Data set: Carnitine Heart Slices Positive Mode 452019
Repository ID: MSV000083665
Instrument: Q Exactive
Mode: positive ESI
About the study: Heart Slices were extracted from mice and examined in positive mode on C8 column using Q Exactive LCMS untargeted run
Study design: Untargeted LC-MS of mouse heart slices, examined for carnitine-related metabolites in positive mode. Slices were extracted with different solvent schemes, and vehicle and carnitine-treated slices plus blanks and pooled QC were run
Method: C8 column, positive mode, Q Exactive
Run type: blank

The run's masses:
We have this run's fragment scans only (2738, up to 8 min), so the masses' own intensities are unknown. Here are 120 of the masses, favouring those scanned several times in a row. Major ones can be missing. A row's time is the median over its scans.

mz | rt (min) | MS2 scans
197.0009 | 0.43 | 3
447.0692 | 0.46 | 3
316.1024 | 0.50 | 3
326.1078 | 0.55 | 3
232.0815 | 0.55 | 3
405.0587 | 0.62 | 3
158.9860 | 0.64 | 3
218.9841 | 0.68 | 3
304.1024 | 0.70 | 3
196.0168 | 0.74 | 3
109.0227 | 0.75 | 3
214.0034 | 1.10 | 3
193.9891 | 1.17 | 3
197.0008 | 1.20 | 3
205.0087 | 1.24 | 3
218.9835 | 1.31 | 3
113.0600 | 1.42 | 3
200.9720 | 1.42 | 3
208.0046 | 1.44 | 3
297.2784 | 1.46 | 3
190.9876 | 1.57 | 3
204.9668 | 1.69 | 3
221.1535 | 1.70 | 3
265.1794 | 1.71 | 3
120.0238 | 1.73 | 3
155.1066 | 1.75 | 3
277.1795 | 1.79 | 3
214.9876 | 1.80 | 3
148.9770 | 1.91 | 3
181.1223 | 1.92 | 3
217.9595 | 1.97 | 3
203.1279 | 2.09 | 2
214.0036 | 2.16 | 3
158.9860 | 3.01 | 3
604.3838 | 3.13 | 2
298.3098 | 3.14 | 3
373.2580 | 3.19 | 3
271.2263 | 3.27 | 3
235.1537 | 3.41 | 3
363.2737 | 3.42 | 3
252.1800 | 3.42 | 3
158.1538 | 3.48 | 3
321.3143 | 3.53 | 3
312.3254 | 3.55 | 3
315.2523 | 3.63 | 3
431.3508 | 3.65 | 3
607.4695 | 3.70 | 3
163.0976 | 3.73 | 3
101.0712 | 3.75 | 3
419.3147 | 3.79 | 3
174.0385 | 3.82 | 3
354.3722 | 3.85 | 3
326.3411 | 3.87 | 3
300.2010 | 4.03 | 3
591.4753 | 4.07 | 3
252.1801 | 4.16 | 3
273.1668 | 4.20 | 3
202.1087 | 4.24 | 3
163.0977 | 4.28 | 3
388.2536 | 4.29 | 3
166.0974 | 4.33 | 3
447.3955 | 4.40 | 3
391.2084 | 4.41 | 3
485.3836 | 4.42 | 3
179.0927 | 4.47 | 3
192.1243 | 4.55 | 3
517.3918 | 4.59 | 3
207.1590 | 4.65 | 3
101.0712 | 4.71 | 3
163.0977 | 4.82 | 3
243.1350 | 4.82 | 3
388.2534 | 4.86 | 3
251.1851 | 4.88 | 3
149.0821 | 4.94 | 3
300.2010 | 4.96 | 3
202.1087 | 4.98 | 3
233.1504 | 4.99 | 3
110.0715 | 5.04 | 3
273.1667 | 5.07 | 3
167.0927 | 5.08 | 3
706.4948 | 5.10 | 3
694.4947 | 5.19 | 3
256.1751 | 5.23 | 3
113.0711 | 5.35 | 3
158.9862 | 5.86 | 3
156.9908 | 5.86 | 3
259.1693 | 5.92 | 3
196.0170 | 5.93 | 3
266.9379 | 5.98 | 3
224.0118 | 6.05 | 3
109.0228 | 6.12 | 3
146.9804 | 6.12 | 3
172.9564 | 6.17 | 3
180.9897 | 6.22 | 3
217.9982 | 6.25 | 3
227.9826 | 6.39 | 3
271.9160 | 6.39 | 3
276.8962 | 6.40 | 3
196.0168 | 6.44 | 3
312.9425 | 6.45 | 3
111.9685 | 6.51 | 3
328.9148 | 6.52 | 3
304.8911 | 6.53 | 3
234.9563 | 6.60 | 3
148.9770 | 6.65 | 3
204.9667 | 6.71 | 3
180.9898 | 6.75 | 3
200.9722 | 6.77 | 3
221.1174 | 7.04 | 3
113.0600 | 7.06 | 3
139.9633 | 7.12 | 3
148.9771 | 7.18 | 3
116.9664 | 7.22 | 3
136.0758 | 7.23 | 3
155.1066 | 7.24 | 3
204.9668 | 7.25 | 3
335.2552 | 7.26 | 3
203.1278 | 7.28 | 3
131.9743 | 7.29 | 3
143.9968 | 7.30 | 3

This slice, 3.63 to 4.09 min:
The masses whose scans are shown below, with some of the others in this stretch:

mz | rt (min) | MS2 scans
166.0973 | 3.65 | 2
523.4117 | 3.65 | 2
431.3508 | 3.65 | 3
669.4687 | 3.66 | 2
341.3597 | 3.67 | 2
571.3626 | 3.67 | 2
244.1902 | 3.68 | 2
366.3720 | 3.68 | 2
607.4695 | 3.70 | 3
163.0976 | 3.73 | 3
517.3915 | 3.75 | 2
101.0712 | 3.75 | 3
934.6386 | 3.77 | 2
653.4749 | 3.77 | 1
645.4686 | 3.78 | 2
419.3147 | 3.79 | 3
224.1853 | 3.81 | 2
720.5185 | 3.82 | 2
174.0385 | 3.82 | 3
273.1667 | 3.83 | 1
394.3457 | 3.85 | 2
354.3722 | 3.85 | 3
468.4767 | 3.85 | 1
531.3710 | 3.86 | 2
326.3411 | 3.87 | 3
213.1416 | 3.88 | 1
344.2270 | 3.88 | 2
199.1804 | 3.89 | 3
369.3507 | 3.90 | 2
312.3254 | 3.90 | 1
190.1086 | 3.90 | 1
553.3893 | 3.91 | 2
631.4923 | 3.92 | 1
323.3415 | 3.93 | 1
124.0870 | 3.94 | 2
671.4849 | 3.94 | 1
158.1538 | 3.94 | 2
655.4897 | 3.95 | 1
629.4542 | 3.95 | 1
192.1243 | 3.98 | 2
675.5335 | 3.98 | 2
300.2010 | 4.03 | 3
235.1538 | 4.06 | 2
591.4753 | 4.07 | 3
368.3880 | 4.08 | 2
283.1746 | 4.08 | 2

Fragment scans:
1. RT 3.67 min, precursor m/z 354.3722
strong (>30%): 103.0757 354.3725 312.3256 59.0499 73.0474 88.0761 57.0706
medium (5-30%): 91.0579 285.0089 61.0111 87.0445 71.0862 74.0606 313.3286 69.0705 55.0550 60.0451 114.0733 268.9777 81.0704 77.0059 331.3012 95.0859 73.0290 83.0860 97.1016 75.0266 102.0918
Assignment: Mass differences fit C3H6 to 312.3256. Low-mass fragments fit 103.0757 C5H11O2+, 102.0918 C5H12NO+, 97.1016 C7H13+, 95.0859 C7H11+, 88.0761 C4H10NO+, 87.0445 C4H7O2+, 83.0860 C6H11+, 81.0704 C6H9+, 74.0606 C3H8NO+, 73.0290 C3H5O2+, 71.0862 C5H11+, 69.0705 C5H9+, 59.0499 C3H7O+, 55.0550 C4H7+.

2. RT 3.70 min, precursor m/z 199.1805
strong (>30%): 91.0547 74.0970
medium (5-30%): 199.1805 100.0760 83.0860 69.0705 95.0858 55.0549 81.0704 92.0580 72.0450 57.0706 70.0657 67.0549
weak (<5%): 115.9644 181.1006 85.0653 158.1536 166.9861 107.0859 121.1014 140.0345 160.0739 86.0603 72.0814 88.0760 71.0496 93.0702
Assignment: Ion formula C11H23N2O+; adduct and structure open. This ion alone may not settle the call. Estimated probability 0.91.
Peak assignments:
- 199.1805: C11H23N2O+ (precursor)
- 158.1536: C9H20NO+ (loss of C2H3N)
- 121.1014: C9H13+
- 107.0859: C8H11+
- 100.0760: C5H10NO+ (loss of C6H13N)
- 95.0858: C7H11+
- 91.0547: C7H7+
- 85.0653: C5H9O+
- 83.0860: C6H11+
- 81.0704: C6H9+
- 74.0970: C4H12N+
- 72.0450: C3H6NO+
- 70.0657: C4H8N+
- 69.0705: C5H9+
- 67.0549: C5H7+
- 57.0706: C4H9+
- 55.0549: C4H7+

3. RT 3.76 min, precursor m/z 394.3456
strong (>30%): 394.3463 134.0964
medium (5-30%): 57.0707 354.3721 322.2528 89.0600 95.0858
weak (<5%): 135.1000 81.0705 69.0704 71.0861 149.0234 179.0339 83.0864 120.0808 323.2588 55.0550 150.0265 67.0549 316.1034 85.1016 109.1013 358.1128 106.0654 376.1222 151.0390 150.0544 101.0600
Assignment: [M+H]+ of C28H43N; probably DODPA, CC(C)(C)CC(C)(C)c1ccc(Nc2ccc(C(C)(C)CC(C)(C)C)cc2)cc1 or a near isomer. Estimated probability 0.77. Likely class: Benzene and substituted derivatives.
Peak assignments:
- 394.3463: C28H44N+ (precursor)
- 322.2528: C23H32N+ (loss of C5H12)
- 134.0964: C9H12N+
- 120.0808: C8H10N+
- 109.1013: C8H13+
- 106.0654: C7H8N+
- 95.0858: C7H11+
- 85.1016: C6H13+
- 83.0864: C6H11+
- 81.0705: C6H9+
- 71.0861: C5H11+
- 69.0704: C5H9+
- 67.0549: C5H7+
- 57.0707: C4H9+
- 55.0550: C4H7+
Possible structures for C28H43N [M+H]+ (probability):
- DODPA, CC(C)(C)CC(C)(C)c1ccc(Nc2ccc(C(C)(C)CC(C)(C)C)cc2)cc1 37%
- none of these 63%

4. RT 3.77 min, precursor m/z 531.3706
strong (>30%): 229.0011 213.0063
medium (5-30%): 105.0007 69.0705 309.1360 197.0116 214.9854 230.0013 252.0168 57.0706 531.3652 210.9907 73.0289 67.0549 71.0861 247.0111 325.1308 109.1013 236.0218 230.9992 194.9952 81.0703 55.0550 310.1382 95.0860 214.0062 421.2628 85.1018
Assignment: Low-mass fragments fit 109.1013 C8H13+, 95.0860 C7H11+, 85.1018 C6H13+, 81.0703 C6H9+, 73.0289 C3H5O2+, 71.0861 C5H11+, 69.0705 C5H9+, 67.0549 C5H7+, 57.0706 C4H9+.

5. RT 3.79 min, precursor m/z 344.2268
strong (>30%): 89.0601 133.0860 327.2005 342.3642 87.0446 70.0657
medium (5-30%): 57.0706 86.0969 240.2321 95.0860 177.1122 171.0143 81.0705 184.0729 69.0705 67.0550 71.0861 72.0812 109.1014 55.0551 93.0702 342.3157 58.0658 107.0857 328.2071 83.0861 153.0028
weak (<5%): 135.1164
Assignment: Tentative composition C14H34NO8+. Estimated probability 0.89.
Peak assignments:
- 327.2005: C14H31O8+ (loss of NH3)
- 177.1122: C8H17O4+
- 135.1164: C10H15+
- 133.0860: C6H13O3+
- 109.1014: C8H13+
- 107.0857: C8H11+
- 95.0860: C7H11+
- 93.0702: C7H9+
- 89.0601: C4H9O2+
- 87.0446: C4H7O2+
- 83.0861: C6H11+
- 81.0705: C6H9+
- 71.0861: C5H11+
- 69.0705: C5H9+
- 67.0550: C5H7+
- 57.0706: C4H9+
- 55.0551: C4H7+

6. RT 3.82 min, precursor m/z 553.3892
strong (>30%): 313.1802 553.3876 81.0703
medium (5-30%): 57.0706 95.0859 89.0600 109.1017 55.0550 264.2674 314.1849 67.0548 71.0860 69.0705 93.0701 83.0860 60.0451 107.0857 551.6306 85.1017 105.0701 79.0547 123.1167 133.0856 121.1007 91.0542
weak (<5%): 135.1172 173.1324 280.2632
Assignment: Low-mass fragments fit 123.1167 C9H15+, 121.1007 C9H13+, 109.1017 C8H13+, 107.0857 C8H11+, 105.0701 C8H9+, 95.0859 C7H11+, 93.0701 C7H9+, 91.0542 C7H7+, 89.0600 C4H9O2+, 85.1017 C6H13+, 83.0860 C6H11+, 81.0703 C6H9+, 79.0547 C6H7+, 71.0860 C5H11+, 69.0705 C5H9+, 67.0548 C5H7+, 60.0451 C2H6NO+, 57.0706 C4H9+. Commonly read as 89.0600 (polyethylene glycol unit), though other structures fit.

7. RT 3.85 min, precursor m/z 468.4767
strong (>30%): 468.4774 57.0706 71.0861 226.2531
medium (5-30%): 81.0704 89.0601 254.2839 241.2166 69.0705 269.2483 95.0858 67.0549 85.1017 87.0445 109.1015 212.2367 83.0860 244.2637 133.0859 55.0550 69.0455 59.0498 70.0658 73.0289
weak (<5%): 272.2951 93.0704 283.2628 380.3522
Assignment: Low-mass fragments fit 133.0859 C6H13O3+, 109.1015 C8H13+, 95.0858 C7H11+, 93.0704 C7H9+, 89.0601 C4H9O2+, 87.0445 C4H7O2+, 85.1017 C6H13+, 83.0860 C6H11+, 81.0704 C6H9+, 73.0289 C3H5O2+, 71.0861 C5H11+, 70.0658 C4H8N+, 69.0705 C5H9+, 69.0455 C3H5N2+, 67.0549 C5H7+, 59.0498 C3H7O+, 57.0706 C4H9+. Commonly read as 133.0859 (polyethylene glycol unit), 89.0601 (polyethylene glycol unit), 70.0658 (proline immonium), though other structures fit.

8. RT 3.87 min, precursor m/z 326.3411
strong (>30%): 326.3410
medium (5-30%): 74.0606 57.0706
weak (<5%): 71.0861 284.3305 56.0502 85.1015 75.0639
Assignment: C21H44NO+; most likely C21H43NO as [M+H]+. No structure assigned. Estimated probability 0.94.
Peak assignments:
- 326.3410: C21H44NO+ (precursor)
- 284.3305: C19H42N+ (loss of C2H2O)
- 85.1015: C6H13+
- 74.0606: C3H8NO+
- 71.0861: C5H11+
- 57.0706: C4H9+
- 56.0502: C3H6N+
Possible structures for C21H43NO [M+H]+ (probability):
- N-methyl-N-octadecylacetamide, CCCCCCCCCCCCCCCCCCN(C)C(C)=O 48%
- none of these 52%

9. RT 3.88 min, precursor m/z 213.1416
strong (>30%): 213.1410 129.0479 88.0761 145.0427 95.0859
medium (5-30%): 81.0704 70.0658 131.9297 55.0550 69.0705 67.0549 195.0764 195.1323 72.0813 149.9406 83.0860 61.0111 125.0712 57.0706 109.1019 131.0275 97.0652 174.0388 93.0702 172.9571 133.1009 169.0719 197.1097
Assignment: Mass differences fit H2O to 195.1323. Low-mass fragments fit 109.1019 C8H13+, 95.0859 C7H11+, 93.0702 C7H9+, 83.0860 C6H11+, 81.0704 C6H9+, 72.0813 C4H10N+, 70.0658 C4H8N+, 69.0705 C5H9+, 67.0549 C5H7+, 57.0706 C4H9+, 55.0550 C4H7+. Commonly read as 70.0658 (proline immonium), though other structures fit.

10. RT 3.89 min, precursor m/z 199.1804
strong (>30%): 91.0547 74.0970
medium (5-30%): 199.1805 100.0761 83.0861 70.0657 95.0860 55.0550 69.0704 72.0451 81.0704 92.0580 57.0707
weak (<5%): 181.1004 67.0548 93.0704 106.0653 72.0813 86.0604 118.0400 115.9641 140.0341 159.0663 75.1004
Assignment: Ion formula C11H23N2O+; adduct and structure open. This ion alone may not settle the call. Estimated probability 0.91.
Peak assignments:
- 199.1805: C11H23N2O+ (precursor)
- 100.0761: C5H10NO+ (loss of C6H13N)
- 95.0860: C7H11+
- 91.0547: C7H7+
- 83.0861: C6H11+
- 81.0704: C6H9+
- 74.0970: C4H12N+
- 72.0451: C3H6NO+
- 70.0657: C4H8N+
- 69.0704: C5H9+
- 67.0548: C5H7+
- 57.0707: C4H9+
- 55.0550: C4H7+

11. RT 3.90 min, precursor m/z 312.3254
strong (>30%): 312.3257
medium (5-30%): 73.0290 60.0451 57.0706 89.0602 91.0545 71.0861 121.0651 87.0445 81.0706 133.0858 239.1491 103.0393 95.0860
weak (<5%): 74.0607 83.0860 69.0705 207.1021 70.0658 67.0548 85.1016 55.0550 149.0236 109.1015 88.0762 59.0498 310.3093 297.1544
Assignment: C20H42NO+; most likely C20H41NO as [M+H]+. No structure assigned. This scan alone may not settle the call. Estimated probability 0.82.
Peak assignments:
- 312.3257: C20H42NO+ (precursor)
- 109.1015: C8H13+
- 95.0860: C7H11+
- 88.0762: C4H10NO+
- 85.1016: C6H13+
- 83.0860: C6H11+
- 81.0706: C6H9+
- 74.0607: C3H8NO+
- 71.0861: C5H11+
- 70.0658: C4H8N+
- 69.0705: C5H9+
- 67.0548: C5H7+
- 60.0451: C2H6NO+
- 59.0498: C3H7O+
- 57.0706: C4H9+
- 55.0550: C4H7+

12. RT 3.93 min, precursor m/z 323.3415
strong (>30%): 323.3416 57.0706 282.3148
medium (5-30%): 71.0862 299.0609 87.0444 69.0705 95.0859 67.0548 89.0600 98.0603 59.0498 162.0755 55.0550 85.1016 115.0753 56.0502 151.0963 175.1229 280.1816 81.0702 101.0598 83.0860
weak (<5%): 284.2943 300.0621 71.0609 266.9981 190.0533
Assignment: Low-mass fragments fit 115.0753 C6H11O2+, 101.0598 C5H9O2+, 98.0603 C5H8NO+, 95.0859 C7H11+, 89.0600 C4H9O2+, 87.0444 C4H7O2+, 85.1016 C6H13+, 83.0860 C6H11+, 81.0702 C6H9+, 71.0862 C5H11+, 71.0609 C3H7N2+, 69.0705 C5H9+, 67.0548 C5H7+, 59.0498 C3H7O+, 57.0706 C4H9+, 55.0550 C4H7+. Commonly read as 89.0600 (polyethylene glycol unit), though other structures fit.

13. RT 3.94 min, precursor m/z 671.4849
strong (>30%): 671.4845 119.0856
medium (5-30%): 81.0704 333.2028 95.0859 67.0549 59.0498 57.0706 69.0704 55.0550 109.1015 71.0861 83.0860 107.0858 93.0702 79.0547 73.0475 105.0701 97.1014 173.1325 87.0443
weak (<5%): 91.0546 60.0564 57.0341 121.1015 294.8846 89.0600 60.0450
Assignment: Tentative composition C39H68NaO7+.
Peak assignments:
- 671.4845: C39H68NaO7+ (precursor)
- 333.2028: C18H30NaO4+
- 173.1325: C13H17+
- 121.1015: C9H13+
- 119.0856: C9H11+
- 109.1015: C8H13+
- 107.0858: C8H11+
- 105.0701: C8H9+
- 97.1014: C7H13+
- 95.0859: C7H11+
- 93.0702: C7H9+
- 91.0546: C7H7+
- 87.0443: C4H7O2+
- 83.0860: C6H11+
- 81.0704: C6H9+
- 79.0547: C6H7+
- 71.0861: C5H11+
- 69.0704: C5H9+
- 67.0549: C5H7+
- 59.0498: C3H7O+
- 57.0706: C4H9+
- 57.0341: C3H5O+
- 55.0550: C4H7+

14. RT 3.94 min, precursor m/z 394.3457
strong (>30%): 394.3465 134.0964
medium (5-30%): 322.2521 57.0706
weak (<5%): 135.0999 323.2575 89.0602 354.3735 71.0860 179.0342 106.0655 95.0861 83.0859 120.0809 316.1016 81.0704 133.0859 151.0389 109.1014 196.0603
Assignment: [M+H]+ of C28H43N; probably DODPA, CC(C)(C)CC(C)(C)c1ccc(Nc2ccc(C(C)(C)CC(C)(C)C)cc2)cc1 or a near isomer. Estimated probability 0.77. Likely class: Benzene and substituted derivatives.
Peak assignments:
- 394.3465: C28H44N+ (precursor)
- 322.2521: C23H32N+ (loss of C5H12)
- 134.0964: C9H12N+
- 106.0655: C7H8N+
- 95.0861: C7H11+
- 83.0859: C6H11+
- 71.0860: C5H11+
- 57.0706: C4H9+
Possible structures for C28H43N [M+H]+ (probability):
- DODPA, CC(C)(C)CC(C)(C)c1ccc(Nc2ccc(C(C)(C)CC(C)(C)C)cc2)cc1 37%
- none of these 63%

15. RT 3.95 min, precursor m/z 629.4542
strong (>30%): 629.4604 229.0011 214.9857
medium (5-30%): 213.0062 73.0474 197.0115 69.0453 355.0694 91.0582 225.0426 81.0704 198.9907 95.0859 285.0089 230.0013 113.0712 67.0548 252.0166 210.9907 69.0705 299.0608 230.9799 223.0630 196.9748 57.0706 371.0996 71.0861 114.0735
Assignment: Low-mass fragments fit 113.0712 C5H9N2O+, 95.0859 C7H11+, 81.0704 C6H9+, 71.0861 C5H11+, 69.0705 C5H9+, 69.0453 C3H5N2+, 67.0548 C5H7+, 57.0706 C4H9+.

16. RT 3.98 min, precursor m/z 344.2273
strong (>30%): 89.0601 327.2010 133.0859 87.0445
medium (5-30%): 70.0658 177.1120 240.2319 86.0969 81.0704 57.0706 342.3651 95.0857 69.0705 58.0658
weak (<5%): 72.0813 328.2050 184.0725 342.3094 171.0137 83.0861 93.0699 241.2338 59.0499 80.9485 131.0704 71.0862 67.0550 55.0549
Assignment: Ion formula C14H34NO8+; adduct and structure open. Estimated probability 0.99. Likely class: Organooxygen compounds.
Peak assignments:
- 327.2010: C14H31O8+ (loss of NH3)
- 177.1120: C8H17O4+
- 133.0859: C6H13O3+
- 95.0857: C7H11+
- 93.0699: C7H9+
- 89.0601: C4H9O2+
- 87.0445: C4H7O2+
- 83.0861: C6H11+
- 81.0704: C6H9+
- 69.0705: C5H9+
- 57.0706: C4H9+

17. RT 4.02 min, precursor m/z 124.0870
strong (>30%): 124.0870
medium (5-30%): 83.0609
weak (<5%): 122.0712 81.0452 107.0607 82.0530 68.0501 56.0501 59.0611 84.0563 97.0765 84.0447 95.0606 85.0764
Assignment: Ion formula C6H10N3+; adduct and structure open. Estimated probability 1.00.
Peak assignments:
- 124.0870: C6H10N3+ (precursor)
- 107.0607: C6H7N2+ (loss of NH3)
- 97.0765: C5H9N2+ (loss of HCN)
- 95.0606: C5H7N2+ (loss of CH3N)
- 85.0764: C4H9N2+ (loss of C2HN)
- 84.0563: C3H6N3+ (loss of C3H4)
- 83.0609: C4H7N2+ (loss of C2H3N)
- 81.0452: C4H5N2+ (loss of C2H5N)
- 68.0501: C4H6N+ (loss of C2H4N2)
- 59.0611: C2H7N2+ (loss of C4H3N)
- 56.0501: C3H6N+ (loss of C3H4N2)

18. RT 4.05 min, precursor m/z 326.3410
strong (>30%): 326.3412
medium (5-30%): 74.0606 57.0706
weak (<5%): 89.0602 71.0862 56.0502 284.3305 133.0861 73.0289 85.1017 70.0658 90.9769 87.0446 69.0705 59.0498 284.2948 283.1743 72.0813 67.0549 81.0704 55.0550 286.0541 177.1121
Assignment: C21H44NO+; most likely C21H43NO as [M+H]+. No structure assigned. Estimated probability 0.89.
Peak assignments:
- 326.3412: C21H44NO+ (precursor)
- 284.3305: C19H42N+ (loss of C2H2O)
- 85.1017: C6H13+
- 74.0606: C3H8NO+
- 71.0862: C5H11+
- 70.0658: C4H8N+
- 69.0705: C5H9+
- 59.0498: C3H7O+
- 57.0706: C4H9+
- 56.0502: C3H6N+
Possible structures for C21H43NO [M+H]+ (probability):
- N-methyl-N-octadecylacetamide, CCCCCCCCCCCCCCCCCCN(C)C(C)=O 28%
- none of these 72%

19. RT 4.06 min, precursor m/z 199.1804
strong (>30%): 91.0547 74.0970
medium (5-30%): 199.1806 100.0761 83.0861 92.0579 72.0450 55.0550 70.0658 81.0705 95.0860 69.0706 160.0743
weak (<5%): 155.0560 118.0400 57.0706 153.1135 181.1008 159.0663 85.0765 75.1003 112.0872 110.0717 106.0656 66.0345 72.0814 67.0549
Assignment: Ion formula C11H23N2O+; adduct and structure open. This ion alone may not settle the call. Estimated probability 0.91.
Peak assignments:
- 199.1806: C11H23N2O+ (precursor)
- 100.0761: C5H10NO+ (loss of C6H13N)
- 95.0860: C7H11+
- 91.0547: C7H7+
- 83.0861: C6H11+
- 81.0705: C6H9+
- 74.0970: C4H12N+
- 72.0450: C3H6NO+
- 70.0658: C4H8N+
- 69.0706: C5H9+
- 57.0706: C4H9+
- 55.0550: C4H7+

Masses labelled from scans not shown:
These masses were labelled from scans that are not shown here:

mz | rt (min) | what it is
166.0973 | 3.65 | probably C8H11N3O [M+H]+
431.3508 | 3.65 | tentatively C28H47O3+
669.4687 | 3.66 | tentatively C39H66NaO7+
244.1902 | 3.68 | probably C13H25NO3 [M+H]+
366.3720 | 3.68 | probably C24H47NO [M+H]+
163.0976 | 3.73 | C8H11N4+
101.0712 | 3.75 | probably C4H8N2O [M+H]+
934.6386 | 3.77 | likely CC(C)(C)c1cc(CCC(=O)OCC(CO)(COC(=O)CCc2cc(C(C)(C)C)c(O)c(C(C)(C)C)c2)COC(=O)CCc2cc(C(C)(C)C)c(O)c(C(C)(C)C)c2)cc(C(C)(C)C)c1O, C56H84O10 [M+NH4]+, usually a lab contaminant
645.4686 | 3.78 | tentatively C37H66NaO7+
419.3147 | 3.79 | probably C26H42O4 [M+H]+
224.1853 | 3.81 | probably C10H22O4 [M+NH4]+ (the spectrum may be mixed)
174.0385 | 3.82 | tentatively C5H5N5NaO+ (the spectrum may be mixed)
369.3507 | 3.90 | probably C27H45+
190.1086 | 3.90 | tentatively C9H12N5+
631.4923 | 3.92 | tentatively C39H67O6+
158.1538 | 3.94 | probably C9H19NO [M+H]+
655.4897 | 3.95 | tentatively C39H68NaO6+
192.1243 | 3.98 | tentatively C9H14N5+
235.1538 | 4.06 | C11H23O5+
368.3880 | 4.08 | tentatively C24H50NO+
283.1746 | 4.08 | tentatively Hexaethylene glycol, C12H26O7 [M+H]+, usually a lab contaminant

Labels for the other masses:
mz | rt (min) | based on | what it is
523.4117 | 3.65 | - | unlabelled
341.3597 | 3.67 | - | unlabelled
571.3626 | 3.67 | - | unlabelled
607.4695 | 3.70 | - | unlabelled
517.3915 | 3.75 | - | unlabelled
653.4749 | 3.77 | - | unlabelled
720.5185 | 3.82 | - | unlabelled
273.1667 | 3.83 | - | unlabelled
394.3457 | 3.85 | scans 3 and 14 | likely DODPA or an isomer, C28H43N [M+H]+, usually a lab contaminant
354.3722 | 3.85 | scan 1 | unlabelled
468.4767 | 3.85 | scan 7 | unlabelled
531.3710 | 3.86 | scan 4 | unlabelled
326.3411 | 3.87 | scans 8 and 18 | probably C21H43NO [M+H]+
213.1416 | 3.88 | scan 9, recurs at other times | unlabelled (perhaps background, or a peak's tail)
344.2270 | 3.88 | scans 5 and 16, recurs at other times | tentatively C14H34NO8+ (perhaps background, or a peak's tail)
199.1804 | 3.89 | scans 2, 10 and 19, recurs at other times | probably C11H23N2O+ (perhaps background, or a peak's tail)
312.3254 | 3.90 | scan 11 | probably C20H41NO [M+H]+
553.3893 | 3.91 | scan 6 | unlabelled
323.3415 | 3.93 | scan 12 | unlabelled
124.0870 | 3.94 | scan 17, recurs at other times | C6H10N3+ (perhaps background, or a peak's tail)
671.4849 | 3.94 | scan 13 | tentatively C39H68NaO7+
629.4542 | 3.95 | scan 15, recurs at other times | unlabelled (perhaps background, or a peak's tail)
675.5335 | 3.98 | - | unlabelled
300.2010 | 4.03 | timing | probably [M+NH4]+ of the molecule that gives 283.1746 (tentatively Hexaethylene glycol), usually a lab contaminant
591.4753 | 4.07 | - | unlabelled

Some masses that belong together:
- At 4.08 min, 2 masses probably come from one molecule, tentatively Hexaethylene glycol (C12H26O7), usually a lab contaminant: 283.1746 [M+H]+ and 300.2010 [M+NH4]+.